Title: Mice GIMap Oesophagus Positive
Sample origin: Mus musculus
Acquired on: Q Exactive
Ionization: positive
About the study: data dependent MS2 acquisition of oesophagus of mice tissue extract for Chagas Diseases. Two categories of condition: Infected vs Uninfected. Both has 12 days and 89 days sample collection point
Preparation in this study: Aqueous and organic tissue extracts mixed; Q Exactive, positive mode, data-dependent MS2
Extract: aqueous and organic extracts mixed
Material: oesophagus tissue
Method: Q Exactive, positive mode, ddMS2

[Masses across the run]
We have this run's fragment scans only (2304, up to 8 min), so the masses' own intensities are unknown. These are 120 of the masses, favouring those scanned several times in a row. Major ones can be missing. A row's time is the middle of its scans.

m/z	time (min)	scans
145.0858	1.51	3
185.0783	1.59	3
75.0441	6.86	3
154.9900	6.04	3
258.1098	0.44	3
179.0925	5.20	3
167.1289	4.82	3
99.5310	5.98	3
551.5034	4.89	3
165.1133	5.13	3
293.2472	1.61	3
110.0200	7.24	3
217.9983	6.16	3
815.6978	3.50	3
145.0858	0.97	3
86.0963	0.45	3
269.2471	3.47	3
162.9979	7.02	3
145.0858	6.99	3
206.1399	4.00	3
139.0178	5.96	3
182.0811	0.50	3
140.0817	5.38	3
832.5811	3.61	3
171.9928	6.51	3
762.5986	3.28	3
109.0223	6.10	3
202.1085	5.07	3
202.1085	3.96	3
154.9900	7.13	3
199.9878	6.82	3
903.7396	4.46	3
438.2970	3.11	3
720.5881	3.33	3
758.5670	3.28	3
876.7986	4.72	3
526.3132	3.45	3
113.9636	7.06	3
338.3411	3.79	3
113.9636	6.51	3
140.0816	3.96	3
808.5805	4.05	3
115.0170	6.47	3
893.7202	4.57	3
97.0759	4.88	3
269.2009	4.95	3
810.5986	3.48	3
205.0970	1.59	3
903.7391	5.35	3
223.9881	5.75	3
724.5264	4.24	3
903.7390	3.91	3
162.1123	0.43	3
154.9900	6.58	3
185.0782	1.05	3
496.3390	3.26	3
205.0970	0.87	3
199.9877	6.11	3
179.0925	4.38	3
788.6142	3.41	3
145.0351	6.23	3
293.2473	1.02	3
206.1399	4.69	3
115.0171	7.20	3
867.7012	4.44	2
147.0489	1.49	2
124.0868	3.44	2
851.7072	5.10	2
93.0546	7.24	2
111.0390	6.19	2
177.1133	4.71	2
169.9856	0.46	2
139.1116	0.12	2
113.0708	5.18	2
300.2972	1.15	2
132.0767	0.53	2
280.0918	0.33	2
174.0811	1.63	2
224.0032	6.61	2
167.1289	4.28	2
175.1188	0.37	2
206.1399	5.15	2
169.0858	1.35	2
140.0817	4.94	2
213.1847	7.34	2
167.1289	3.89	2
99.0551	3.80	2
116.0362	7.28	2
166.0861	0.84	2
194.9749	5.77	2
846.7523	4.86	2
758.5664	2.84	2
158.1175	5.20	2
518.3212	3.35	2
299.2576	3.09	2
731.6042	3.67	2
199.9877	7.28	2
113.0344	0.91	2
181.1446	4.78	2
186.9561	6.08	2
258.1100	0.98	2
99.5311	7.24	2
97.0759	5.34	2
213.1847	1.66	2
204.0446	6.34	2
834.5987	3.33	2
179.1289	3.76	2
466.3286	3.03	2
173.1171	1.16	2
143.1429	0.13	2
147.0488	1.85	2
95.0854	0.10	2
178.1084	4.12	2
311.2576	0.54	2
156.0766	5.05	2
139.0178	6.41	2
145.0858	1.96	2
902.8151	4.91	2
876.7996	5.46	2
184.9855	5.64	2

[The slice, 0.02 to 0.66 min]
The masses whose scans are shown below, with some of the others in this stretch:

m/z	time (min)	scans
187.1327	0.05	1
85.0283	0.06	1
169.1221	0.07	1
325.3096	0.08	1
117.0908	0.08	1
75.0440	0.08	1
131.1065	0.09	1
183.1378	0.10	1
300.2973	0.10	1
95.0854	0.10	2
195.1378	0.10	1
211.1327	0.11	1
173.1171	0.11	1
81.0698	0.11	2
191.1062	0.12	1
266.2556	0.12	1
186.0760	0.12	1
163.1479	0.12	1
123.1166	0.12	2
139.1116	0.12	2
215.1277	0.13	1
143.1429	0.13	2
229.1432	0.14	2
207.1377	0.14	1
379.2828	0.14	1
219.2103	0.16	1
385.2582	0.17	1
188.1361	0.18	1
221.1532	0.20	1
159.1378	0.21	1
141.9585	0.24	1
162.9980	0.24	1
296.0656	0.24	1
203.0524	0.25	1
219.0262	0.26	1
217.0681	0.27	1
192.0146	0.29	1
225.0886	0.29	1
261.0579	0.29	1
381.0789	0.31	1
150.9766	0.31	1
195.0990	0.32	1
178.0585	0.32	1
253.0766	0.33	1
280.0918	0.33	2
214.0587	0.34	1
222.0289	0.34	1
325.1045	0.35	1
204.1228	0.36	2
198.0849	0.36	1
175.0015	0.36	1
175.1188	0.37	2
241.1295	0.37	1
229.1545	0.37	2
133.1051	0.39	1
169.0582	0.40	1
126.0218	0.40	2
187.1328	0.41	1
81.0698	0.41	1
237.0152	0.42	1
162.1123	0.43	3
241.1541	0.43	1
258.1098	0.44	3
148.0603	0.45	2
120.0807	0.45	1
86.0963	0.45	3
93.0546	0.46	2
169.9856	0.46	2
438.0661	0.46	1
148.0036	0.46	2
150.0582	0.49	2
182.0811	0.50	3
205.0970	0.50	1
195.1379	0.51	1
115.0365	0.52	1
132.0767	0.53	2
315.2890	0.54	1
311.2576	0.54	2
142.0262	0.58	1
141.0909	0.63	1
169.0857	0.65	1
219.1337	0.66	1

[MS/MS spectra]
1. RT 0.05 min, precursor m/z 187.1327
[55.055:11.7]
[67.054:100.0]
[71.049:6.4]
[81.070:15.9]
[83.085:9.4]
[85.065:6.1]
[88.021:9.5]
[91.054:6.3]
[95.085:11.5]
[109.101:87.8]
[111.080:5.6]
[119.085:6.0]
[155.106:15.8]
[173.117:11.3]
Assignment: C10H19O3+; most likely C10H18O3 as [M+H]+. No structure assigned. Confidence 0.98.
Ranked candidates for C10H18O3 [M+H]+:
- Methyl 9-oxononanoate, COC(=O)CCCCCCCC=O 0.17
- none of these 0.83
Fragment ions:
- 55.055: C4H7+ (loss of C6H12O3)
- 67.054: C5H7+ (loss of C5H12O3)
- 71.049: C4H7O+ (loss of C6H12O2)
- 81.070: C6H9+ (loss of C4H10O3)
- 83.085: C6H11+ (loss of C4H8O3)
- 85.065: C5H9O+ (loss of C5H10O2)
- 91.054: C7H7+
- 95.085: C7H11+ (loss of C3H8O3)
- 109.101: C8H13+ (loss of C2H6O3)
- 111.080: C7H11O+ (loss of C3H8O2)
- 119.085: C9H11+
- 155.106: C9H15O2+ (loss of CH4O)
- 173.117: C9H17O3+ (loss of CH2)

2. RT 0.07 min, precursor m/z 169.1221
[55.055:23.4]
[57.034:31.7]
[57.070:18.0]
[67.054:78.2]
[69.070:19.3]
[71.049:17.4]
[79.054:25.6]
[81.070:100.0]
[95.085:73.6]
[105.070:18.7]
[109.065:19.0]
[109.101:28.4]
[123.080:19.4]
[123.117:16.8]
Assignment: Ion formula C10H17O2+; adduct and structure open. Confidence 1.00.
Fragment ions:
- 55.055: C4H7+ (loss of C6H10O2)
- 57.034: C3H5O+ (loss of C7H12O)
- 57.070: C4H9+ (loss of C6H8O2)
- 67.054: C5H7+ (loss of C5H10O2)
- 69.070: C5H9+ (loss of C5H8O2)
- 71.049: C4H7O+ (loss of C6H10O)
- 79.054: C6H7+ (loss of C4H10O2)
- 81.070: C6H9+ (loss of C4H8O2)
- 95.085: C7H11+ (loss of C3H6O2)
- 105.070: C8H9+
- 109.065: C7H9O+ (loss of C3H8O)
- 109.101: C8H13+ (loss of C2H4O2)
- 123.080: C8H11O+ (loss of C2H6O)
- 123.117: C9H15+ (loss of CH2O2)

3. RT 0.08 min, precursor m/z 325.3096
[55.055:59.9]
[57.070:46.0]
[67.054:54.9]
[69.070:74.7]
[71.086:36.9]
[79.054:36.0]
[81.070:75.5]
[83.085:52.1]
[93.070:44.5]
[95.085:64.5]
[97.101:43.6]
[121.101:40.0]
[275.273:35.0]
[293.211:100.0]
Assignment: Ion formula C21H41O2+; adduct and structure open. Confidence 0.95.
Fragment ions:
- 55.055: C4H7+
- 57.070: C4H9+
- 67.054: C5H7+
- 69.070: C5H9+
- 71.086: C5H11+
- 79.054: C6H7+
- 81.070: C6H9+
- 83.085: C6H11+
- 93.070: C7H9+
- 95.085: C7H11+
- 97.101: C7H13+
- 121.101: C9H13+
- 275.273: C20H35+

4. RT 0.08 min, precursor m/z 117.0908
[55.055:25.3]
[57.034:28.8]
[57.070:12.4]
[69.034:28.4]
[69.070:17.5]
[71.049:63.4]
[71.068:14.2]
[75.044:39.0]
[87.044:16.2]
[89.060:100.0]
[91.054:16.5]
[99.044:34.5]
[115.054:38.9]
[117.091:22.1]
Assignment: C6H13O2+; most likely C6H12O2 as [M+H]+. No structure assigned. Confidence 0.97.
Ranked candidates for C6H12O2 [M+H]+:
- hexanoate, CCCCCC(=O)O 0.36
- 2-Methylvaleric Acid, CCCC(C)C(=O)O 0.11
- 4-Methylvaleric acid, CC(C)CCC(=O)O 0.05
- 2-ethylbutyric acid, CCC(CC)C(=O)O 0.04
- none of these 0.44
Fragment ions:
- 55.055: C4H7+ (loss of C2H6O2)
- 57.034: C3H5O+ (loss of C3H8O)
- 57.070: C4H9+ (loss of C2H4O2)
- 69.034: C4H5O+
- 69.070: C5H9+ (loss of CH4O2)
- 71.049: C4H7O+ (loss of C2H6O)
- 75.044: C3H7O2+ (loss of C3H6)
- 87.044: C4H7O2+ (loss of C2H6)
- 89.060: C4H9O2+ (loss of C2H4)
- 117.091: precursor

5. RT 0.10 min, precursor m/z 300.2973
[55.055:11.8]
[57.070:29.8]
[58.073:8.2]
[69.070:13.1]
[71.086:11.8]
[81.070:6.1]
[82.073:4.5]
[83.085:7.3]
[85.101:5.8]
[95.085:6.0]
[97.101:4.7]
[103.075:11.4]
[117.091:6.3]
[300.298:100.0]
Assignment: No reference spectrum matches. No formula scored well. Low-mass fragments fit 97.101 C7H13+, 95.085 C7H11+, 85.101 C6H13+, 83.085 C6H11+, 81.070 C6H9+, 71.086 C5H11+, 69.070 C5H9+, 57.070 C4H9+, 55.055 C4H7+.

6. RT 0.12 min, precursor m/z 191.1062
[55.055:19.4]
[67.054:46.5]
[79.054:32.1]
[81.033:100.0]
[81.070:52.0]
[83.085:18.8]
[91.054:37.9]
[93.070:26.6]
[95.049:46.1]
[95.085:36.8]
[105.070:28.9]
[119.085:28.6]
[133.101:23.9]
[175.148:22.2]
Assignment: Ion formula C12H15O2+; adduct and structure open. Confidence 0.97.
Fragment ions:
- 55.055: C4H7+ (loss of C8H8O2)
- 67.054: C5H7+ (loss of C7H8O2)
- 79.054: C6H7+ (loss of C6H8O2)
- 81.033: C5H5O+ (loss of C7H10O)
- 81.070: C6H9+ (loss of C6H6O2)
- 83.085: C6H11+ (loss of C6H4O2)
- 91.054: C7H7+ (loss of C5H8O2)
- 93.070: C7H9+ (loss of C5H6O2)
- 95.049: C6H7O+ (loss of C6H8O)
- 95.085: C7H11+ (loss of C5H4O2)
- 105.070: C8H9+ (loss of C4H6O2)
- 119.085: C9H11+ (loss of C3H4O2)
- 133.101: C10H13+ (loss of C2H2O2)

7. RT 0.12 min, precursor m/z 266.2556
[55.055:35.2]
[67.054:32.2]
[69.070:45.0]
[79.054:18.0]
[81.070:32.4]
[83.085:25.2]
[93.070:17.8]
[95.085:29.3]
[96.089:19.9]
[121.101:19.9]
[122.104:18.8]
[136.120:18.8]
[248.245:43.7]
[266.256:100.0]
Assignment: Probably FA 18:1, C18H34O2, as [M+H-H2O]+. The selected precursor is its M+1 isotope peak. Confidence 0.75.

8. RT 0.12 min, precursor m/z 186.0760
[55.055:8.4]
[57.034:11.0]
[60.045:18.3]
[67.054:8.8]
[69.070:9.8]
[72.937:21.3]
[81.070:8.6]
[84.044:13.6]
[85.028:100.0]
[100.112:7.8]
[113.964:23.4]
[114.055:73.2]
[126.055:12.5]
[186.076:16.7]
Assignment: Ion formula C8H12NO4+; adduct and structure open. Confidence 0.99.
Fragment ions:
- 55.055: C4H7+ (loss of C4H5NO4)
- 57.034: C3H5O+ (loss of C5H7NO3)
- 60.045: C2H6NO+ (loss of C6H6O3)
- 67.054: C5H7+ (loss of C3H5NO4)
- 69.070: C5H9+ (loss of C3H3NO4)
- 81.070: C6H9+ (loss of C2H3NO4)
- 84.044: C4H6NO+ (loss of C4H6O3)
- 85.028: C4H5O2+ (loss of C4H7NO2)
- 114.055: C5H8NO2+ (loss of C3H4O2)
- 126.055: C6H8NO2+ (loss of C2H4O2)
- 186.076: precursor

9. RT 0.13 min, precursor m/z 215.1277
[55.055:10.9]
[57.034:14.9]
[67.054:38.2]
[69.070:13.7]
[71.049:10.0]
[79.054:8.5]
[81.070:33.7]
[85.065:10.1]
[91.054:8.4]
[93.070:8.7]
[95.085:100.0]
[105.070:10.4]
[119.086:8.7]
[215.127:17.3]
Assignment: C11H19O4+; most likely C11H18O4 as [M+H]+. No structure assigned. Confidence 0.80.
Fragment ions:
- 55.055: C4H7+ (loss of C7H12O4)
- 57.034: C3H5O+ (loss of C8H14O3)
- 67.054: C5H7+ (loss of C6H12O4)
- 69.070: C5H9+ (loss of C6H10O4)
- 71.049: C4H7O+ (loss of C7H12O3)
- 79.054: C6H7+ (loss of C5H12O4)
- 81.070: C6H9+ (loss of C5H10O4)
- 85.065: C5H9O+ (loss of C6H10O3)
- 91.054: C7H7+
- 93.070: C7H9+ (loss of C4H10O4)
- 95.085: C7H11+ (loss of C4H8O4)
- 105.070: C8H9+
- 119.086: C9H11+
- 215.127: precursor

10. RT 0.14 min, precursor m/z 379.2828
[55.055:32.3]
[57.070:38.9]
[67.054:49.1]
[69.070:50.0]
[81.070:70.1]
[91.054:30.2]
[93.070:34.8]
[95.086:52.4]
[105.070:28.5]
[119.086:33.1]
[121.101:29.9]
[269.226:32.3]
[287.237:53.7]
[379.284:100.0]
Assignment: Ion formula probably C23H39O4+. A better scan would help confirm this. Confidence 0.85.
Fragment ions:
- 55.055: C4H7+
- 57.070: C4H9+
- 67.054: C5H7+
- 69.070: C5H9+
- 81.070: C6H9+
- 91.054: C7H7+
- 93.070: C7H9+
- 95.086: C7H11+
- 105.070: C8H9+
- 119.086: C9H11+
- 121.101: C9H13+
- 269.226: C20H29+
- 287.237: C20H31O+ (loss of C3H8O3)
- 379.284: precursor

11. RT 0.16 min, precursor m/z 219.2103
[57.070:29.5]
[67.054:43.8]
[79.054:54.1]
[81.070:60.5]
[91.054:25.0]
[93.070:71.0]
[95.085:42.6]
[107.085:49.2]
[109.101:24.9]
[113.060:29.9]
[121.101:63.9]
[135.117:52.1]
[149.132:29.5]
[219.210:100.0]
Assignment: Ion formula C16H27+; adduct and structure open. Confidence 1.00.
Fragment ions:
- 57.070: C4H9+ (loss of C12H18)
- 67.054: C5H7+ (loss of C11H20)
- 79.054: C6H7+ (loss of C10H20)
- 81.070: C6H9+ (loss of C10H18)
- 91.054: C7H7+ (loss of C9H20)
- 93.070: C7H9+ (loss of C9H18)
- 95.085: C7H11+ (loss of C9H16)
- 107.085: C8H11+ (loss of C8H16)
- 109.101: C8H13+ (loss of C8H14)
- 121.101: C9H13+ (loss of C7H14)
- 135.117: C10H15+ (loss of C6H12)
- 149.132: C11H17+ (loss of C5H10)
- 219.210: precursor

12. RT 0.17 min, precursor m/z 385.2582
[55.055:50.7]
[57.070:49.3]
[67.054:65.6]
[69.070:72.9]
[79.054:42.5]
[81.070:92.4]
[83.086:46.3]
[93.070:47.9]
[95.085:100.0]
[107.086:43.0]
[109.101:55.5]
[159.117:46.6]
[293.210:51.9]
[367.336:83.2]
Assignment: Ion formula probably C21H37O6+. Confidence 0.70.
Fragment ions:
- 55.055: C4H7+
- 57.070: C4H9+
- 67.054: C5H7+
- 69.070: C5H9+
- 79.054: C6H7+
- 81.070: C6H9+
- 83.086: C6H11+
- 93.070: C7H9+
- 95.085: C7H11+
- 107.086: C8H11+
- 109.101: C8H13+
- 159.117: C12H15+
- 293.210: C18H29O3+ (loss of C3H8O3)

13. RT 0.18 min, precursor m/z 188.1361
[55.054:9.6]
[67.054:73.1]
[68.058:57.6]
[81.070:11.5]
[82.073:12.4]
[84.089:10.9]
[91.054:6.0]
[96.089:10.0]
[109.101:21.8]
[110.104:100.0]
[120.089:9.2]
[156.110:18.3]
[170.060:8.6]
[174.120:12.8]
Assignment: Ion formula C10H19O3+; adduct and structure open. The selected precursor is its M+1 isotope peak.

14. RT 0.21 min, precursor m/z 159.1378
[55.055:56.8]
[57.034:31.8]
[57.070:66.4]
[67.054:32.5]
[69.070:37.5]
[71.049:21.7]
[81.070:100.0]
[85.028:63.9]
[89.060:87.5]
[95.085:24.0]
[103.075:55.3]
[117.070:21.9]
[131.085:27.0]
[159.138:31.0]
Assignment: C9H19O2+; most likely C9H18O2 as [M+H]+. No structure assigned. Confidence 0.98.
Ranked candidates for C9H18O2 [M+H]+:
- Perlargonic acid, CCCCCCCCC(=O)O 0.11
- 7-methyloctanoic acid, CC(C)CCCCCC(=O)O 0.09
- 4-Methyl-octanoic Acid, CCCCC(C)CCC(=O)O 0.04
- none of these 0.76
Fragment ions:
- 55.055: C4H7+ (loss of C5H12O2)
- 57.034: C3H5O+ (loss of C6H14O)
- 57.070: C4H9+ (loss of C5H10O2)
- 67.054: C5H7+
- 69.070: C5H9+ (loss of C4H10O2)
- 71.049: C4H7O+ (loss of C5H12O)
- 81.070: C6H9+
- 95.085: C7H11+
- 103.075: C5H11O2+ (loss of C4H8)
- 159.138: precursor

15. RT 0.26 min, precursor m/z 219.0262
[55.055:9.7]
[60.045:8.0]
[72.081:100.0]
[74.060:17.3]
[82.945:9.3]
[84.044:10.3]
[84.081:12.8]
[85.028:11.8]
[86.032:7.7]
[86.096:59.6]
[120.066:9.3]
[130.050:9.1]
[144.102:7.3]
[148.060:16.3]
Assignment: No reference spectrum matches. No formula scored well. Low-mass fragments fit 130.050 C5H8NO3+, 85.028 C4H5O2+, 84.044 C4H6NO+, 74.060 C3H8NO+, 60.045 C2H6NO+.

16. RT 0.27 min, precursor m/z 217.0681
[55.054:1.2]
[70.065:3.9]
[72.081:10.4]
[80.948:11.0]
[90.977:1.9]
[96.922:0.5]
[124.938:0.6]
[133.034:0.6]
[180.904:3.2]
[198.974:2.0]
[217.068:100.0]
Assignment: Likely inorganic or metal-containing ion. A better scan would help confirm this. Confidence 0.78.

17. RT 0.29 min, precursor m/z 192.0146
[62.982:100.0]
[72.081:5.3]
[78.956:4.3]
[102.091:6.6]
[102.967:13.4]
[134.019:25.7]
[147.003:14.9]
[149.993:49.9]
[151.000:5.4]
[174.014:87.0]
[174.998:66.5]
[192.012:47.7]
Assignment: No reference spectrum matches. No formula scored well.

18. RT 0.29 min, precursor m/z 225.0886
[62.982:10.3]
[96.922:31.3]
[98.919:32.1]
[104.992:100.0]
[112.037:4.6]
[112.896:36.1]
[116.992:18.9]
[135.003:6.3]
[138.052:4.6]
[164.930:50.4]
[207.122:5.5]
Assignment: Ion formula probably C10H18KO3+. Another ion of the same compound would help confirm this. Much of the strong signal is not assigned to this ion.

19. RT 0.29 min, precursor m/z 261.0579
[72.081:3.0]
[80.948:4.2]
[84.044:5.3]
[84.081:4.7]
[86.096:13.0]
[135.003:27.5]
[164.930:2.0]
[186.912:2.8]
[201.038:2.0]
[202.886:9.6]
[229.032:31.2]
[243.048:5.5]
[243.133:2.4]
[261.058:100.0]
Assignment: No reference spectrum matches. No formula scored well. Mass differences fit H2O to 243.048, CH4O to 229.032. Low-mass fragments fit 84.044 C4H6NO+. Often a marker: 84.044 (glutamate or glutamine fragment); isomers are possible.

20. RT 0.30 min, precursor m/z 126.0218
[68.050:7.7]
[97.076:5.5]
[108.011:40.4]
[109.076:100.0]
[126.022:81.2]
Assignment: Ion formula C2H8NO3S+; adduct and structure open. A better scan would help confirm this.

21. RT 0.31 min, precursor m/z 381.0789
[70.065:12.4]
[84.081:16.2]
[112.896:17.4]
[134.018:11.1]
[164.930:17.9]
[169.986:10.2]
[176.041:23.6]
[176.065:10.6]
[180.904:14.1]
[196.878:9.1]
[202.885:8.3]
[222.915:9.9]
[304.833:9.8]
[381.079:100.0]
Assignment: Likely inorganic or metal-containing ion. A better scan would help confirm this. Confidence 0.78.

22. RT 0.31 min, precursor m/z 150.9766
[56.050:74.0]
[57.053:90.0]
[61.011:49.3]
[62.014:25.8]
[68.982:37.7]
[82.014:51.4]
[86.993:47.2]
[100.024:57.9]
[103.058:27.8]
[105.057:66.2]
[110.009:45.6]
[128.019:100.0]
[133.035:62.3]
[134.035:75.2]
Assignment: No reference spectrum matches. No formula scored well.

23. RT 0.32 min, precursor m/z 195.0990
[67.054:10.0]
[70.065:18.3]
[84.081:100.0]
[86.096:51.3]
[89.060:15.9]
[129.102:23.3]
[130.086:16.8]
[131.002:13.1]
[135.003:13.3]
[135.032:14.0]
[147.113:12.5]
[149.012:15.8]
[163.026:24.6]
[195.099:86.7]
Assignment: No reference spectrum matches. No formula scored well. Low-mass fragments fit 147.113 C6H15N2O2+, 130.086 C6H12NO2+, 129.102 C6H13N2O+, 89.060 C4H9O2+, 86.096 C5H12N+, 84.081 C5H10N+, 70.065 C4H8N+, 67.054 C5H7+. Often a marker: 89.060 (polyethylene glycol unit), 84.081 (lysine or pipecolate immonium), 70.065 (proline immonium); isomers are possible.

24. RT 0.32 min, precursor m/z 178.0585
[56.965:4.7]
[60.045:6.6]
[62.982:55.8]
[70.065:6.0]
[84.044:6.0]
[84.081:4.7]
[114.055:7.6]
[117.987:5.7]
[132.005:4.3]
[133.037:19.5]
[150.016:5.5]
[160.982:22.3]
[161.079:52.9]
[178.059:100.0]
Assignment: Ion formula C6H9N3NaO2+; adduct and structure open.

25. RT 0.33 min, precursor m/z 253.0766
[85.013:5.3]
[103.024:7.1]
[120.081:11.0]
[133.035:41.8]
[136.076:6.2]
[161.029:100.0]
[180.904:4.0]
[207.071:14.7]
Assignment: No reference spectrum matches. No formula scored well. Mass differences fit CH2O2 to 207.071. Low-mass fragments fit 136.076 C8H10NO+, 120.081 C8H10N+.

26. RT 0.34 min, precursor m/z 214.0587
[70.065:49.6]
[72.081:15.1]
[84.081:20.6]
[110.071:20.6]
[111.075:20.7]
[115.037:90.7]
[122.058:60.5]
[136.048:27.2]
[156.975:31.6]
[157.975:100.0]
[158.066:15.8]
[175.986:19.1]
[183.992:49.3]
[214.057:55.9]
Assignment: Ion formula C6H13KN3O3+; adduct and structure open. Another ion of the same compound would help confirm this.

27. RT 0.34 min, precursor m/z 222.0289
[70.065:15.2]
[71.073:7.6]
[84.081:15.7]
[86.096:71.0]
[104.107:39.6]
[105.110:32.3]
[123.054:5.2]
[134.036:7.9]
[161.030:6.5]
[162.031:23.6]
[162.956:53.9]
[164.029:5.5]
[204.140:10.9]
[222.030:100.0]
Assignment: [M+K]+ of C5H14NO4P, probably Phosphocholine, C[N+](C)(C)CCOP(=O)([O-])O. Confidence 0.76.
Ranked candidates for C5H14NO4P [M+K]+:
- Phosphocholine, C[N+](C)(C)CCOP(=O)([O-])O 0.76
- none of these 0.24
Fragment ions:
- 70.065: C4H8N+
- 84.081: C5H10N+
- 86.096: C5H12N+ (loss of H2KO4P)
- 104.107: C5H14NO+ choline
- 162.956: C2H5KO4P+ (loss of C3H9N)
- 222.030: precursor

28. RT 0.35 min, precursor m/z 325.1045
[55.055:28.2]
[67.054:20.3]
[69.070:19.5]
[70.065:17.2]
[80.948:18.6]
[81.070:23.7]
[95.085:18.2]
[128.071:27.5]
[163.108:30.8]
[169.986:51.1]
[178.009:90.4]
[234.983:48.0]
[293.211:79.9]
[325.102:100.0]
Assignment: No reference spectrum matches. No formula scored well. Low-mass fragments fit 163.108 C6H15N2O3+, 128.071 C6H10NO2+, 95.085 C7H11+, 81.070 C6H9+, 70.065 C4H8N+, 69.070 C5H9+, 67.054 C5H7+, 55.055 C4H7+. Often a marker: 70.065 (proline immonium); isomers are possible.

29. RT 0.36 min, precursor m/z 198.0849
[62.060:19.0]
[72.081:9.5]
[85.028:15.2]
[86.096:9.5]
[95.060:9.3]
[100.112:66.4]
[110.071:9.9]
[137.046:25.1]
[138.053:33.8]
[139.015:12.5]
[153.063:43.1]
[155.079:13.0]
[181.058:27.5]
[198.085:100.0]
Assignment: Ion formula C6H13N3NaO3+; adduct and structure open. Confidence 0.94. Class: Carboxylic acids and derivatives.
Fragment ions:
- 62.060: C2H8NO+ (loss of C4H5N2NaO2)
- 72.081: C4H10N+ (loss of C2H3N2NaO3)
- 85.028: C4H5O2+ (loss of C2H8N3NaO)
- 86.096: C5H12N+ (loss of CHN2NaO3)
- 95.060: C5H7N2+
- 110.071: C5H8N3+
- 138.053: C5H9NNaO2+ (loss of CH4N2O)
- 153.063: C5H10N2NaO2+ (loss of CH3NO)
- 155.079: C5H12N2NaO2+ (loss of HNCO)
- 181.058: C6H10N2NaO3+ (loss of NH3)
- 198.085: precursor

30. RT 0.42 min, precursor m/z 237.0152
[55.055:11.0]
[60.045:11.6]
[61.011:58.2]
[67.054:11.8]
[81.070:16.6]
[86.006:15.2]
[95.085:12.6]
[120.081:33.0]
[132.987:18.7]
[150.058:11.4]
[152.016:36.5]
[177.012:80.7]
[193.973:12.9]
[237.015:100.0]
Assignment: C10H9N2OS2+; most likely C10H8N2OS2 as [M+H]+. No structure assigned. Confidence 0.94.
Ranked candidates for C10H8N2OS2 [M+H]+:
- 2-(4,5-dihydro-1,3-thiazol-2-yl)-1,3-benzothiazol-6-ol, Oc1ccc2nc(C3=NCCS3)sc2c1 0.52
- 2-(4,5-dihydro-1,3-thiazol-2-yl)-1,2-benzothiazol-3-one, O=c1c2ccccc2sn1C1=NCCS1 0.04
- 2-(4,5-dihydro-1,3-thiazol-2-yl)-1,3-benzothiazol-4-ol, Oc1cccc2sc(C3=NCCS3)nc12 0.04
- none of these 0.40
Fragment ions:
- 61.011: C2H5S+ (loss of C8H4N2OS)
- 86.006: C3H4NS+ (loss of C7H5NOS)
- 152.016: C7H6NOS+ (loss of C3H3NS)
- 177.012: C8H5N2OS+ (loss of C2H4S)
- 237.015: precursor

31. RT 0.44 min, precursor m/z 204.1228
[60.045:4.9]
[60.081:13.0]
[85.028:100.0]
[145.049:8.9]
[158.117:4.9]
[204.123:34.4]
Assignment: Acetylcarnitine, C9H17NO4, [M+H]+, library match (level 2). SMILES CC(=O)OC(CC(=O)[O-])C[N+](C)(C)C.
Fragment ions:
- 60.081: C3H10N+ protonated trimethylamine
- 85.028: C4H5O2+ acylcarnitine marker
- 145.049: C6H9O4+ (loss of C3H9N)
- 204.123: precursor

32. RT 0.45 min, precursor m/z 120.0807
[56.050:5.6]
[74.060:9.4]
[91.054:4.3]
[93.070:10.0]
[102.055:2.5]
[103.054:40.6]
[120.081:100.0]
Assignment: Ion formula C8H10N+; adduct and structure open. Confidence 1.00.
Fragment ions:
- 56.050: C3H6N+ (loss of C5H4)
- 91.054: C7H7+ (loss of CH3N)
- 93.070: C7H9+ (loss of HCN)
- 103.054: C8H7+ (loss of NH3)
- 120.081: precursor

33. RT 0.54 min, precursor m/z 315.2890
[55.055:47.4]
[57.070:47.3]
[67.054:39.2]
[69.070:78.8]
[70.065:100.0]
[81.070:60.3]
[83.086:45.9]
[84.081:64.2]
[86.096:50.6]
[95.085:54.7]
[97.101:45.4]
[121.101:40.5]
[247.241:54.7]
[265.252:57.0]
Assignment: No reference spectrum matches. No formula scored well. Low-mass fragments fit 97.101 C7H13+, 95.085 C7H11+, 86.096 C5H12N+, 84.081 C5H10N+, 83.086 C6H11+, 81.070 C6H9+, 70.065 C4H8N+, 69.070 C5H9+, 67.054 C5H7+, 57.070 C4H9+, 55.055 C4H7+. Often a marker: 84.081 (lysine or pipecolate immonium), 70.065 (proline immonium); isomers are possible.

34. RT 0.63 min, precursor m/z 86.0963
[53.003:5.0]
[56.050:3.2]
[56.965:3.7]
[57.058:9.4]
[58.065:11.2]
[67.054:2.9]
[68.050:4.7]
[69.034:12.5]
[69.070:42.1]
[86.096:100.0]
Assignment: C5H12N+; most likely C5H11N as [M+H]+. No structure assigned. Confidence 0.80.
Ranked candidates for C5H11N [M+H]+:
- pentan-2-imine, CCCC(C)=N 0.11
- Piperidine, C1CCNCC1 0.10
- none of these 0.79
Fragment ions:
- 56.050: C3H6N+ (loss of C2H6)
- 58.065: C3H8N+ (loss of C2H4)
- 69.070: C5H9+ (loss of NH3)
- 86.096: precursor

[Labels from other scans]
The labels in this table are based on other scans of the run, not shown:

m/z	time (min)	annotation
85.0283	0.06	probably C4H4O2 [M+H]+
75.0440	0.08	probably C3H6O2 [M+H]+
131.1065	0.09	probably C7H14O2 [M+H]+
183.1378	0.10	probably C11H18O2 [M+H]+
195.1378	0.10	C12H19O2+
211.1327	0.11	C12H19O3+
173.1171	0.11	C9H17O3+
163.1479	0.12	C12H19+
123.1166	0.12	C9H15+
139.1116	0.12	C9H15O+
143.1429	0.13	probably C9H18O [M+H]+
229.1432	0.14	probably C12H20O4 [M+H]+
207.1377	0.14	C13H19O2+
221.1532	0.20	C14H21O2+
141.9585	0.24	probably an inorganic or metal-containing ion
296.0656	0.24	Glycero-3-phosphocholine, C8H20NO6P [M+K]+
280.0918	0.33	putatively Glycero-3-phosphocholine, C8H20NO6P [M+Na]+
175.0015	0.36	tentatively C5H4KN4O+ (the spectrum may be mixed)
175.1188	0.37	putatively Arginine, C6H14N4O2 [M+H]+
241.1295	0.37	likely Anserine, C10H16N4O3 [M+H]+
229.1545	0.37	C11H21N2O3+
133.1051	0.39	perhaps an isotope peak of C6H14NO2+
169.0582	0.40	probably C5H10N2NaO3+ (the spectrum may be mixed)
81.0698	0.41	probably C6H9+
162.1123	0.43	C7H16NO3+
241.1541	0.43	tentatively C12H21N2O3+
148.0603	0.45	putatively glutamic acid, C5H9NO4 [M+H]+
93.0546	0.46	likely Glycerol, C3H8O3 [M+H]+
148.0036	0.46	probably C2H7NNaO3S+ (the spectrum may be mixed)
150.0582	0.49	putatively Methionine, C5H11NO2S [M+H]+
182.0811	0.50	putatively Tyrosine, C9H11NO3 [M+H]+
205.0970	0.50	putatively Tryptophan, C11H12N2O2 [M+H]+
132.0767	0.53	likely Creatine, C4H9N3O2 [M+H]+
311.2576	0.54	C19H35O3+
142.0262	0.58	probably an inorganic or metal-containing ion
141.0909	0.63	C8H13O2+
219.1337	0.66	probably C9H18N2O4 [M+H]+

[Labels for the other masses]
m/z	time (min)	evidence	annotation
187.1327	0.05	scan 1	probably C10H18O3 [M+H]+
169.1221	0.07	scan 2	C10H17O2+
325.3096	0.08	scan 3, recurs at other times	C21H41O2+ (perhaps background, or a peak's tail)
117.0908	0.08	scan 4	probably C6H12O2 [M+H]+
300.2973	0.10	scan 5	unassigned
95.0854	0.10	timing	probably [M+H-2H2O]+ of the molecule that gives 131.1065 (C7H14O2)
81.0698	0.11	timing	probably [M+H-2H2O]+ of the molecule that gives 117.0908 (C6H12O2)
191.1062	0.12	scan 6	C12H15O2+
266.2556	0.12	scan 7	perhaps an isotope peak of C18H33O+
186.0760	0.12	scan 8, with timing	probably [2M+NH4]+ of the molecule that gives 85.0283 (C4H4O2)
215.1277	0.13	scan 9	probably C11H18O4 [M+H]+
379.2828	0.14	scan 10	tentatively C23H39O4+
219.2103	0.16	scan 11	C16H27+
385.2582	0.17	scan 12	tentatively C21H37O6+
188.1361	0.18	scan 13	perhaps an isotope peak of C10H19O3+
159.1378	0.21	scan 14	probably C9H18O2 [M+H]+
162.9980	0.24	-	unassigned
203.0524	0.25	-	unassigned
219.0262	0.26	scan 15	unassigned
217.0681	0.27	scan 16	probably an inorganic or metal-containing ion
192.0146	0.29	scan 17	unassigned
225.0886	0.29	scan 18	tentatively C10H18KO3+ (the spectrum may be mixed)
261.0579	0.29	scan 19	unassigned
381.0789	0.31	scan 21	probably an inorganic or metal-containing ion
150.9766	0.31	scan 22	unassigned
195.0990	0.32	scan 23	unassigned
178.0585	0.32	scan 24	probably C6H9N3NaO2+
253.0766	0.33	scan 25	unassigned
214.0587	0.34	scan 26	probably C6H13KN3O3+
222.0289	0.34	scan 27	likely Phosphocholine, C5H14NO4P [M+K]+
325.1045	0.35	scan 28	unassigned
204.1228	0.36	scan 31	putatively Acetylcarnitine, C9H17NO4 [M+H]+
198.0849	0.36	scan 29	C6H13N3NaO3+
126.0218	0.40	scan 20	probably C2H8NO3S+
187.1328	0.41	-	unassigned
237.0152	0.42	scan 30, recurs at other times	probably C10H8N2OS2 [M+H]+ (perhaps background, or a peak's tail)
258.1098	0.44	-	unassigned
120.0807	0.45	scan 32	C8H10N+
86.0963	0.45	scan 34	probably C5H11N [M+H]+
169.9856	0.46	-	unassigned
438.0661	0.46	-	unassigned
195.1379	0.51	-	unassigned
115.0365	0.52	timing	probably [M+Na]+ of the molecule that gives 93.0546 (likely Glycerol)
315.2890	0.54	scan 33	unassigned
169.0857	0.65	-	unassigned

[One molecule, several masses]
- At 0.06 min, 2 masses probably come from one molecule, C4H4O2: 85.0283 [M+H]+ and 186.0760 [2M+NH4]+.
- At 0.08 min, 2 masses probably come from one molecule, C6H12O2: 117.0908 [M+H]+ and 81.0698 [M+H-2H2O]+.
- At 0.09 min, 2 masses probably come from one molecule, C7H14O2: 131.1065 [M+H]+ and 95.0854 [M+H-2H2O]+.
- At 0.46 min, 2 masses probably come from one molecule, likely Glycerol (C3H8O3): 93.0546 [M+H]+ and 115.0365 [M+Na]+.